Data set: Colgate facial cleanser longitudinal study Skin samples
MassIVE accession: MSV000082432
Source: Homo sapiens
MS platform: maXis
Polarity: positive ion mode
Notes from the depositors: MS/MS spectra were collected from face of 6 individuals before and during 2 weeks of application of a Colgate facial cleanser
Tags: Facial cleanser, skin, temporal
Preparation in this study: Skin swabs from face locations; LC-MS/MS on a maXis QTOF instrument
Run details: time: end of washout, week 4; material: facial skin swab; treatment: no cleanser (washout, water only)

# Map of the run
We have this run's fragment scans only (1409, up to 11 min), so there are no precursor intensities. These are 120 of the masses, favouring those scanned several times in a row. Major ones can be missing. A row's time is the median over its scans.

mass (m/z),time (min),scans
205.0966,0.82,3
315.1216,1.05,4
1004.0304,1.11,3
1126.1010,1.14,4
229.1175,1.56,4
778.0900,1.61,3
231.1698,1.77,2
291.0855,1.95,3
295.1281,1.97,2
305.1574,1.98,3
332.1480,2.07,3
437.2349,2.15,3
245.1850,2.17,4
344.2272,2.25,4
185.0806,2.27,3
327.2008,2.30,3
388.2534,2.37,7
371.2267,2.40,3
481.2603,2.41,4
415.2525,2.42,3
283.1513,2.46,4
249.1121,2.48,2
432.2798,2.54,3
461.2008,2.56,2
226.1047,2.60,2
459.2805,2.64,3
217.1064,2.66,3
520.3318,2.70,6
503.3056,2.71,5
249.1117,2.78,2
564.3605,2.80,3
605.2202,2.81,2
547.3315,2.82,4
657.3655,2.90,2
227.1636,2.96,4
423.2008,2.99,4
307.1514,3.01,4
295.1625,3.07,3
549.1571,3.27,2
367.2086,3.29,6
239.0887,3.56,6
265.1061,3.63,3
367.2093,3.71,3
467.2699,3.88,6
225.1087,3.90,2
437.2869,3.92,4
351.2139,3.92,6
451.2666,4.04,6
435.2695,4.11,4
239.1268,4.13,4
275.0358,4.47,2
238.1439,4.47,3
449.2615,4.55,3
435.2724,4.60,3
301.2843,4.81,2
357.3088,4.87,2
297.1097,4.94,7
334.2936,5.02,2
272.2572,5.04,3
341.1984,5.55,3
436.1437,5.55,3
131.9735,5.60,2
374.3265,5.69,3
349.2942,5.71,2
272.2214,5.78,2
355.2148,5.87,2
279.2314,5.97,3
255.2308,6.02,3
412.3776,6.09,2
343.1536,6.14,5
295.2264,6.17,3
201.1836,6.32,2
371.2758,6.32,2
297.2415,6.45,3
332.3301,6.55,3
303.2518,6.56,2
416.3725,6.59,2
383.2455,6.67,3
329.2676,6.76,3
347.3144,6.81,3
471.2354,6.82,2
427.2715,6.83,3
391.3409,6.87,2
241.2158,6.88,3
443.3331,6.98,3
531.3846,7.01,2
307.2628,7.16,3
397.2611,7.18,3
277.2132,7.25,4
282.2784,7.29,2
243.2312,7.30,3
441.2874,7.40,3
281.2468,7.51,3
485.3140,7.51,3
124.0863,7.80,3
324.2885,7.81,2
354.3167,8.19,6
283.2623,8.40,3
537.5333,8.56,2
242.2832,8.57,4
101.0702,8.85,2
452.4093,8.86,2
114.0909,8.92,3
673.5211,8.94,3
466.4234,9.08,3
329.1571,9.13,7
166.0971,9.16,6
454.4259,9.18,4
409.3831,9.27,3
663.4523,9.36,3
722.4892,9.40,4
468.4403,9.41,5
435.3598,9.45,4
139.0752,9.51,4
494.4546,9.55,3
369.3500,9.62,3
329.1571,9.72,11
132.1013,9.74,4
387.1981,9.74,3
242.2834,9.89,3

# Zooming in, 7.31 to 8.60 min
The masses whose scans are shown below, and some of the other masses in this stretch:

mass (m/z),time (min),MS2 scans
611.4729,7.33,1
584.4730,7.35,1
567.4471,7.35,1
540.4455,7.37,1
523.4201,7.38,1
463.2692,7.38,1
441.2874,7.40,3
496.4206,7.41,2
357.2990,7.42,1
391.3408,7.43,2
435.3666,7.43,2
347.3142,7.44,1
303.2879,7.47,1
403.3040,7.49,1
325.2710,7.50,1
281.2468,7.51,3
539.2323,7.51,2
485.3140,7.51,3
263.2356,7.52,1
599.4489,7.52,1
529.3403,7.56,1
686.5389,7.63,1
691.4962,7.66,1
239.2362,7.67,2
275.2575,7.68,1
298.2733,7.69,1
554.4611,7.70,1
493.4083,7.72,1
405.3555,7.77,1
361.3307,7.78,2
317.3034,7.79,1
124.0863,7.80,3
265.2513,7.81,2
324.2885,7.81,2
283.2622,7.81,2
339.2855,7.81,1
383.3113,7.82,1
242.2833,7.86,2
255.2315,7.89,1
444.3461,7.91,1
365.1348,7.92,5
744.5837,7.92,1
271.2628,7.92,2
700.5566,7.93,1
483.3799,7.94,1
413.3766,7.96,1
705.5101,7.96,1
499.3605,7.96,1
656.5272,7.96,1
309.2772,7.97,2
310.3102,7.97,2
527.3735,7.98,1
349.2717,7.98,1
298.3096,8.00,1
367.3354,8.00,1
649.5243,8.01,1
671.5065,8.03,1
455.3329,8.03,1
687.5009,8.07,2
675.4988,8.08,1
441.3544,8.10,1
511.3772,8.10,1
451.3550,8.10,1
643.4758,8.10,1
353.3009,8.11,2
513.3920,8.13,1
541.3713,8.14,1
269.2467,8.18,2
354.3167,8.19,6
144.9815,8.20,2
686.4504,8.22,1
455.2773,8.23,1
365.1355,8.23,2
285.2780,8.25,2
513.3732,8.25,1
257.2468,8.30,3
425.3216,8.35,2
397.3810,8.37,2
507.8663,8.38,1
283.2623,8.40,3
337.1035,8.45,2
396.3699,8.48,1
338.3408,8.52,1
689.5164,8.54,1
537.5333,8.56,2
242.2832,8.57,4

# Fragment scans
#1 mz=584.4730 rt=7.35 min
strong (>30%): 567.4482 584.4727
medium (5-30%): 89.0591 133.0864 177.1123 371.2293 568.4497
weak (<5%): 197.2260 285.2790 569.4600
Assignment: C30H66NO9+; most likely C30H62O9 as [M+NH4]+. No structure assigned. Estimated probability 0.94. Class: Organooxygen compounds.
Structure candidates for C30H62O9 [M+NH4]+, most likely first: CCCCCCCCCCCCCCOCCOCCOCCOCCOCCOCCOCCOCCO, p=0.51; not listed, p=0.49
Peaks: 89.0591 C4H9O2+; 133.0864 C6H13O3+; 177.1123 C8H17O4+; 197.2260 C14H29+; 285.2790 C18H37O2+; 371.2293 C16H35O9+; 567.4482 C30H63O9+ loss of NH3

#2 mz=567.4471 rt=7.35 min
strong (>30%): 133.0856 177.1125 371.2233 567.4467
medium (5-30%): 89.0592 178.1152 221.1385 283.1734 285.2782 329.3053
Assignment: Appears at about the same time as scan 1, and together they fit one molecule, C30H62O9, as [M+NH4]+ there and [M+H]+ here. So this ion is probably C30H63O9+.
Structure candidates for C30H62O9 [M+H]+, most likely first: CCCCCCCCCCCCCCOCCOCCOCCOCCOCCOCCOCCOCCO, p=0.49; not listed, p=0.51
Peaks: 89.0592 C4H9O2+; 133.0856 C6H13O3+; 177.1125 C8H17O4+; 221.1385 C10H21O5+; 283.1734 C12H27O7+; 285.2782 C18H37O2+; 329.3053 C20H41O3+; 567.4467 C30H63O9+ precursor

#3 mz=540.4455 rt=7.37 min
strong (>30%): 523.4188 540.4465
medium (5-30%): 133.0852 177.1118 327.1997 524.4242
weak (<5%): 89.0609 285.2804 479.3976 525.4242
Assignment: [M+NH4]+ of C28H58O8; a weak lead is CCCCCCCCCCCCCCOCCOCCOCCOCCOCCOCCOCCO or something close to it. Estimated probability 0.64.
Peaks: 285.2804 C18H37O2+; 327.1997 C14H31O8+; 523.4188 C28H59O8+ loss of NH3; 540.4465 C28H62NO8+ precursor

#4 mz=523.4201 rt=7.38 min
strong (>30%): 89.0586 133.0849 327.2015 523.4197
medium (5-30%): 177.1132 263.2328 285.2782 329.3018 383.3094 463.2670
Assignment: Appears at about the same time as scan 3, and together they fit one molecule, C28H58O8, as [M+NH4]+ there and [M+H]+ here. So this ion is probably C28H59O8+.
Structure candidates for C28H58O8 [M+H]+, most likely first: CCCCCCCCCCCCCCOCCOCCOCCOCCOCCOCCOCCO, p=0.45; not listed, p=0.55
Peaks: 285.2782 C18H37O2+; 327.2015 C14H31O8+; 329.3018 C20H41O3+; 523.4197 C28H59O8+ precursor

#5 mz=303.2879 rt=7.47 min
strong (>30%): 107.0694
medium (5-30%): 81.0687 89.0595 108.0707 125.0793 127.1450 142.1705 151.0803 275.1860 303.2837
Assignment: C18H39O3+; most likely C18H38O3 as [M+H]+. No structure assigned. Estimated probability 0.95.
Structure candidates for C18H38O3 [M+H]+, most likely first: 2-(2-tetradecoxyethoxy)ethanol, CCCCCCCCCCCCCCOCCOCCO, p=0.52; not listed, p=0.48
Peaks: 81.0687 C6H9+; 107.0694 C4H11O3+

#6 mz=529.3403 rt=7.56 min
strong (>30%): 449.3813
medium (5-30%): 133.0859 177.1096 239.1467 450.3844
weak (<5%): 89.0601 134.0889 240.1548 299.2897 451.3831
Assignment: C25H53O9S+; most likely C25H52O9S as [M+H]+. No structure assigned. Estimated probability 0.91.
Structure candidates for C25H52O9S [M+H]+, most likely first: CCCCCCCCCCCCCCCOCCOCCOCCOCCOCCOS(=O)(=O)O, p=0.46; not listed, p=0.54
Peaks: 133.0859 C6H13O3+; 449.3813 C25H53O6+ loss of SO3

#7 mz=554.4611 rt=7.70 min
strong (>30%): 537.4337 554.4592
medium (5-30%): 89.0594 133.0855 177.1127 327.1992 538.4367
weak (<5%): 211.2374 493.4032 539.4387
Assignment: Ion formula C29H64NO8+; adduct and structure open. Another ion of the same compound would help confirm this. Estimated probability 0.91.
Peaks: 327.1992 C14H31O8+; 537.4337 C29H61O8+ loss of NH3; 554.4592 C29H64NO8+ precursor

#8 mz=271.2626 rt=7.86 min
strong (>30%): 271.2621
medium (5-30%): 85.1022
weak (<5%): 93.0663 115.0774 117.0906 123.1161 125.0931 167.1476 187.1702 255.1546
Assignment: Ion formula C17H35O2+; adduct and structure open.

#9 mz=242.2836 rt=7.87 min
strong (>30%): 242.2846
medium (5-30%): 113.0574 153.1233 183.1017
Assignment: Ion formula C16H36N+; adduct and structure open.

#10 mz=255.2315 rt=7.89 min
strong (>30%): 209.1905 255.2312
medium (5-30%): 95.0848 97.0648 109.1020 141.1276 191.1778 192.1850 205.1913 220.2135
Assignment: A weak lead: FA 14:1 ethyl ester, C16H30O2, [M+H]+. Estimated probability 0.56.
Peaks: 95.0848 C7H11+; 97.0648 C6H9O+; 109.1020 C8H13+; 141.1276 C9H17O+; 191.1778 C14H23+; 209.1905 C14H25O+ loss of C2H6O; 255.2312 C16H31O2+ precursor

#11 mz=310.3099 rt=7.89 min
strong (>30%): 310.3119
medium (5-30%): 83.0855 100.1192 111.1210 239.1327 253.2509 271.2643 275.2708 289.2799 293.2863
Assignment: C20H40NO+; most likely C20H39NO as [M+H]+. No structure assigned.

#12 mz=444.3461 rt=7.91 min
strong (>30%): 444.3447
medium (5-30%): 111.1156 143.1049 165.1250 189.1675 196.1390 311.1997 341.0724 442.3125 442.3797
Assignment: Best ion formula, uncertain: C28H46NO3+.

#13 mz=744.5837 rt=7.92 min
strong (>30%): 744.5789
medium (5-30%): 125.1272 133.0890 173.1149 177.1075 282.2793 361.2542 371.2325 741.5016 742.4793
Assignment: Ion formula C38H82NO12+; adduct and structure open. This scan alone may not settle the call.

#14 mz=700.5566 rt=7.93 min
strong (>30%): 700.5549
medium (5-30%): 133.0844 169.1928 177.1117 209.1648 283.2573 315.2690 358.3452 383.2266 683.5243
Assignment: Best ion formula, uncertain: C36H78NO11+.

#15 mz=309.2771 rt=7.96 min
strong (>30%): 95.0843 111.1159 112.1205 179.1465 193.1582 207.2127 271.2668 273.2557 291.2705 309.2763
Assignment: Ion formula C20H37O2+; adduct and structure open.

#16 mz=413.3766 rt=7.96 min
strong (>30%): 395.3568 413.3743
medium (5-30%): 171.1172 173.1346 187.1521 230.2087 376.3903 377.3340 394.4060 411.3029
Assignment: Ion formula C29H49O+; adduct and structure open. This scan alone may not settle the call. Some main peaks are unassigned, so the spectrum may be mixed.

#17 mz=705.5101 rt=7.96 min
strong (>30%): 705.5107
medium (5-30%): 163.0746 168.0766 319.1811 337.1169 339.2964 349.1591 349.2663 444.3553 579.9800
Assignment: Best ion formula, uncertain: C36H74NaO11+. Another ion of the same compound would help confirm this.

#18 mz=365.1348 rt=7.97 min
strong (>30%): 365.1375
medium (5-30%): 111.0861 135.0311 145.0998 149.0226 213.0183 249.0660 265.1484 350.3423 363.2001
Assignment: Best ion formula, uncertain: C20H22NaO5+. This scan alone may not settle the call.

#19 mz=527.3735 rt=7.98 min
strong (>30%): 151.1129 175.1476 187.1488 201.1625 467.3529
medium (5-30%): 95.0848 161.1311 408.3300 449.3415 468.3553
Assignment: Best ion formula, uncertain: C33H51O5+. Estimated probability 0.84.
Structure candidates for C33H50O5 [M+H]+, most likely first: COC(=O)C12CCC3(C)C(=CCC4C5(C)CCC(=O)C(C)(C)C5CCC43C)C1CC(C)(C)C(OC(C)=O)C2, p=0.13; COC(=O)C12CCC3(C)C(=CCC4C5(C)CCC(OC(C)=O)C(C)(C)C5CCC43C)C1CC(C)(C)C(=O)C2, p=0.09; COC(=O)C12CCC3(C)C(=CCC4C5(C)CCC(=O)C(C)(C)C5CCC43C)C1CC(C)(C)CC2OC(C)=O, p=0.03; not listed, p=0.75
Peaks: 95.0848 C7H11+; 161.1311 C12H17+; 175.1476 C13H19+; 187.1488 C14H19+; 201.1625 C15H21+; 449.3415 C31H45O2+ loss of C2H6O3; 467.3529 C31H47O3+ loss of C2H4O2

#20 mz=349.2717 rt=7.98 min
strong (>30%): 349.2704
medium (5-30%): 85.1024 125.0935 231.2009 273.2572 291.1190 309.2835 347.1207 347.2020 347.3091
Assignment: Best ion formula, uncertain: C22H37O3+. This scan alone may not settle the call.

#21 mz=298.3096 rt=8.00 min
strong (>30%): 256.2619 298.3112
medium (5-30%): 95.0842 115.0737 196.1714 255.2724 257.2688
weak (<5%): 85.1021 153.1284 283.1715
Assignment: C19H40NO+; most likely C19H39NO as [M+H]+. No structure assigned. Estimated probability 0.91.
Structure candidates for C19H39NO [M+H]+, most likely first: Hexadecanoic acid propylamide, CCCCCCCCCCCCCCCC(=O)NCCC, p=0.12; Palmitoylisopropylamide, CCCCCCCCCCCCCCCC(=O)NC(C)C, p=0.09; not listed, p=0.79
Peaks: 85.1021 C6H13+; 95.0842 C7H11+; 153.1284 C10H17O+; 256.2619 C16H34NO+ loss of C3H6; 298.3112 C19H40NO+ precursor

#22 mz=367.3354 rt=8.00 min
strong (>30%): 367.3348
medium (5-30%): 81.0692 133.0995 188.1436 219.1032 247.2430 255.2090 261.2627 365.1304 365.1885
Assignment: Ion formula C27H43+; adduct and structure open. This scan alone may not settle the call.

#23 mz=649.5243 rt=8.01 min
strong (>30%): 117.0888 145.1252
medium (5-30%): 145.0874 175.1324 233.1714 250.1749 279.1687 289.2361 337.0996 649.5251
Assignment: Best ion formula, uncertain: C36H73O9+. This scan alone may not settle the call. Some main peaks are unassigned, so the spectrum may be mixed.

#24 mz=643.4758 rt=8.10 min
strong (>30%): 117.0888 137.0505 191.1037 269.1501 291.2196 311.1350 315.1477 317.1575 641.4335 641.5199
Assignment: Best ion formula, uncertain: C36H67O9+. This scan alone may not settle the call.

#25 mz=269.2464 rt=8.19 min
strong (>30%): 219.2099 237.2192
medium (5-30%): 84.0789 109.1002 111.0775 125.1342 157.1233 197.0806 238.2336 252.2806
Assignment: Losses from the precursor: CH4O to 237.2192. By mass alone: 157.1233 C9H17O2+.

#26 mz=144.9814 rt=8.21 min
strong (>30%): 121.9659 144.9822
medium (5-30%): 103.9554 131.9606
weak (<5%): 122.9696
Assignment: Reads as inorganic or metal-containing ion. Estimated probability 0.80.

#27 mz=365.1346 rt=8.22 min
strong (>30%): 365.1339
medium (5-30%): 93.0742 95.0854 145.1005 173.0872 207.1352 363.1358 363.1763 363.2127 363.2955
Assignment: Best ion formula, uncertain: C20H22NaO5+. This scan alone may not settle the call.

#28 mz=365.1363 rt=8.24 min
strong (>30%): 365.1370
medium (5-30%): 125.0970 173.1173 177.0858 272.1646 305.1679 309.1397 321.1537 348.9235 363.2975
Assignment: Best ion formula, uncertain: C20H22NaO5+. This scan alone may not settle the call.

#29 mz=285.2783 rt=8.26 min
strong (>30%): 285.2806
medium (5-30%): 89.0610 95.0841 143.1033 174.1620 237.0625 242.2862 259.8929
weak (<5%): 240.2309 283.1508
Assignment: Best ion formula, uncertain: C18H37O2+.

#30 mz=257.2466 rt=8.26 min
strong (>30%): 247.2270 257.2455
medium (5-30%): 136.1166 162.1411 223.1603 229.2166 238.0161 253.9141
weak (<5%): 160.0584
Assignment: Best ion formula, uncertain: C16H33O2+.

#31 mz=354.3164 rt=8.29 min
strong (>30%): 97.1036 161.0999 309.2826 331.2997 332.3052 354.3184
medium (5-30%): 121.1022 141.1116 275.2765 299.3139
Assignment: By mass alone: 121.1022 C9H13+.

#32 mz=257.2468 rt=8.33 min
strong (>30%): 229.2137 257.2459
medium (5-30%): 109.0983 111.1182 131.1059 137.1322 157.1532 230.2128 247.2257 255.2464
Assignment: Ion formula C16H33O2+; adduct and structure open. This scan alone may not settle the call.

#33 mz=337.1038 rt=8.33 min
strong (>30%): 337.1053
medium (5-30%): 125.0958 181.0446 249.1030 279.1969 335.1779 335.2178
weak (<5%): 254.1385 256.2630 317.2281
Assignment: Best ion formula, uncertain: C18H18NaO5+. This scan alone may not settle the call.

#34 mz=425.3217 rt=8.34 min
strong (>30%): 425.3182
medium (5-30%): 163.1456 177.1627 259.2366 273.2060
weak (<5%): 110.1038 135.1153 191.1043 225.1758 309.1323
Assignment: Unassigned.

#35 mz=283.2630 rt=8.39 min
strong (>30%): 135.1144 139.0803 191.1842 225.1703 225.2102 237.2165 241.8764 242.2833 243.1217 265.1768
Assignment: Ion formula C18H35O2+; adduct and structure open. This scan alone may not settle the call. Some main peaks are unassigned, so the spectrum may be mixed.

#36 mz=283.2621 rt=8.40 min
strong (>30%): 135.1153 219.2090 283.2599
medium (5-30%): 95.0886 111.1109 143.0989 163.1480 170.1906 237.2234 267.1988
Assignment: Unassigned.

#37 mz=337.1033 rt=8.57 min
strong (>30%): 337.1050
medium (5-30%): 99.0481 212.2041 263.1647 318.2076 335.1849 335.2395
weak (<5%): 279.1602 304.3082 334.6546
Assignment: Best ion formula, uncertain: C18H18NaO5+. This scan alone may not settle the call.

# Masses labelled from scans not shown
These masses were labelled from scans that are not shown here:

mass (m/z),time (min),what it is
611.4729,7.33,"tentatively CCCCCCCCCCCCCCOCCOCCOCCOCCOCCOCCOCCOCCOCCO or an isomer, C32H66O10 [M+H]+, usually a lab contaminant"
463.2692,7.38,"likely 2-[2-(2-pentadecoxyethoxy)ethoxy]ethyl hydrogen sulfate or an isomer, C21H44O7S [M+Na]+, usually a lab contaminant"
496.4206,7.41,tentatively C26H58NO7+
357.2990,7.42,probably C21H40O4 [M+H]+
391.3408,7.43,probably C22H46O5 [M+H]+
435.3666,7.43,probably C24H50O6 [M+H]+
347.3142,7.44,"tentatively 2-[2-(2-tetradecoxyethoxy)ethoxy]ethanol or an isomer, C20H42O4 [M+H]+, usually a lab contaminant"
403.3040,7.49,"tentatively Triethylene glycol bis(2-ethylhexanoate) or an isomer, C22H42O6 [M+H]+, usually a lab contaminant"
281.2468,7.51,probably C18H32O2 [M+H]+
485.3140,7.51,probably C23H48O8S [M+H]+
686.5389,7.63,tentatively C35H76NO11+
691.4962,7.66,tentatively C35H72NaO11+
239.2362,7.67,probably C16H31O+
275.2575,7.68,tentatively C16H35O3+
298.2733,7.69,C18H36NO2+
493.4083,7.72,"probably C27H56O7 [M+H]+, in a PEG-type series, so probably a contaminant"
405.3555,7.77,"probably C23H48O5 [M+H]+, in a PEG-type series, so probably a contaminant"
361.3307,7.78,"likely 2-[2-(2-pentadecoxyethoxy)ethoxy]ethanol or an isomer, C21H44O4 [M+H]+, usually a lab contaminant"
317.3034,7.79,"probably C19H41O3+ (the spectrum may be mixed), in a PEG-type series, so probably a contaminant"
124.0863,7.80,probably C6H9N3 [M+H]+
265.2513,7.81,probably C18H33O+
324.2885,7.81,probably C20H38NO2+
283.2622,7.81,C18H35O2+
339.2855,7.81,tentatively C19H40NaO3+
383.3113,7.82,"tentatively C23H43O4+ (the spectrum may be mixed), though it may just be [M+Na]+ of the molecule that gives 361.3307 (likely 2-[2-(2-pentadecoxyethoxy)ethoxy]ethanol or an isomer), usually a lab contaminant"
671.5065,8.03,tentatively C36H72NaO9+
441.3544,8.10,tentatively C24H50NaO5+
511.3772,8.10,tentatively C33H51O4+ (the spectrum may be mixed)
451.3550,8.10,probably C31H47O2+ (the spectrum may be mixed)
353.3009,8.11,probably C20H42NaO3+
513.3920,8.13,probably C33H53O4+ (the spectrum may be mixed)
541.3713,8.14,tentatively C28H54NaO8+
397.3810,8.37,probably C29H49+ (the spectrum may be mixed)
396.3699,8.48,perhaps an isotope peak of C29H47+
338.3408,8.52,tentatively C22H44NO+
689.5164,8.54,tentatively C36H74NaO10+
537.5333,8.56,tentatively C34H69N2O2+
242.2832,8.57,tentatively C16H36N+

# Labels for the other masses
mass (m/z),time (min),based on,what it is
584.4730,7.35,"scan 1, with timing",probably [M+NH4]+ of the molecule that gives 567.4471 (C30H62O9)
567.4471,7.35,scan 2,probably C30H62O9 [M+H]+
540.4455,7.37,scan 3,"tentatively CCCCCCCCCCCCCCOCCOCCOCCOCCOCCOCCOCCO or an isomer, C28H58O8 [M+NH4]+, usually a lab contaminant"
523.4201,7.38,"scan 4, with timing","probably [M+H]+ of the molecule that gives 540.4455 (tentatively CCCCCCCCCCCCCCOCCOCCOCCOCCOCCOCCOCCO or an isomer), usually a lab contaminant"
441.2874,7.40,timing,"probably [M+H]+ of the molecule that gives 463.2692 (C21H44O7S), usually a lab contaminant"
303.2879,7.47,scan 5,probably C18H38O3 [M+H]+
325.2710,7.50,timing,probably [M+Na]+ of the molecule that gives 303.2879 (C18H38O3)
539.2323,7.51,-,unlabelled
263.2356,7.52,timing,probably [M+H-H2O]+ of the molecule that gives 281.2468 (C18H32O2)
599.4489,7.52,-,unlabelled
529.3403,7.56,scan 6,probably C25H52O9S [M+H]+
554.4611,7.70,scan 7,probably C29H64NO8+
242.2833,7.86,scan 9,probably C16H36N+
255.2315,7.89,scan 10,"tentatively FA 14:1 ethyl ester, C16H30O2 [M+H]+"
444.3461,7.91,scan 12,tentatively C28H46NO3+
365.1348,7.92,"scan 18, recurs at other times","tentatively C20H22NaO5+ (perhaps background, or a peak's tail)"
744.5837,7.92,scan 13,probably C38H82NO12+
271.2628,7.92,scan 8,probably C17H35O2+
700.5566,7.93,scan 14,tentatively C36H78NO11+
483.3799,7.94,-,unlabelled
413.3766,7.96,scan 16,probably C29H49O+ (the spectrum may be mixed)
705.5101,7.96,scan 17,tentatively C36H74NaO11+
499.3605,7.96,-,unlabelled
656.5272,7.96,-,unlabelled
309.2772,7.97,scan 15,probably C20H37O2+
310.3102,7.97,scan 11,probably C20H39NO [M+H]+
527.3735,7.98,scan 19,tentatively C33H51O5+
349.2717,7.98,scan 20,tentatively C22H37O3+
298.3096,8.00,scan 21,probably C19H39NO [M+H]+
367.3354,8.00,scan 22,probably C27H43+
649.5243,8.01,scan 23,tentatively C36H73O9+ (the spectrum may be mixed)
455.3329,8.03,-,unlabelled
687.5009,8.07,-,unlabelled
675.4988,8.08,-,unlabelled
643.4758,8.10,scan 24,tentatively C36H67O9+
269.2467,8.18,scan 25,unlabelled
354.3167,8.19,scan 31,unlabelled
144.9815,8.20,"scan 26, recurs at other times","probably an inorganic or metal-containing ion (perhaps background, or a peak's tail)"
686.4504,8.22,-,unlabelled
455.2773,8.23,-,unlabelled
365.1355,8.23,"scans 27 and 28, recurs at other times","tentatively C20H22NaO5+ (perhaps background, or a peak's tail)"
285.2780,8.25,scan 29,tentatively C18H37O2+
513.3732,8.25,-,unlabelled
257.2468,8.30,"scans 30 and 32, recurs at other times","tentatively C16H33O2+ (perhaps background, or a peak's tail)"
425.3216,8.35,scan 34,unlabelled
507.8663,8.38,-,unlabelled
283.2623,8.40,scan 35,probably C18H35O2+ (the spectrum may be mixed)
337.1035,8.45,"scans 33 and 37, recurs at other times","tentatively C18H18NaO5+ (perhaps background, or a peak's tail)"

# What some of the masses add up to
- At 7.35 min, 2 masses probably come from one molecule, C30H62O9: 567.4471 [M+H]+ and 584.4730 [M+NH4]+.
- At 7.37 min, 2 masses probably come from one molecule, tentatively CCCCCCCCCCCCCCOCCOCCOCCOCCOCCOCCOCCO or an isomer (C28H58O8), usually a lab contaminant: 540.4455 [M+NH4]+ and 523.4201 [M+H]+.
- At 7.38 min, 2 masses probably come from one molecule, likely 2-[2-(2-pentadecoxyethoxy)ethoxy]ethyl hydrogen sulfate or an isomer (C21H44O7S), usually a lab contaminant: 463.2692 [M+Na]+ and 441.2874 [M+H]+.
- At 7.47 min, 2 masses probably come from one molecule, C18H38O3: 303.2879 [M+H]+ and 325.2710 [M+Na]+.
- At 7.51 min, 2 masses probably come from one molecule, C18H32O2: 281.2468 [M+H]+ and 263.2356 [M+H-H2O]+.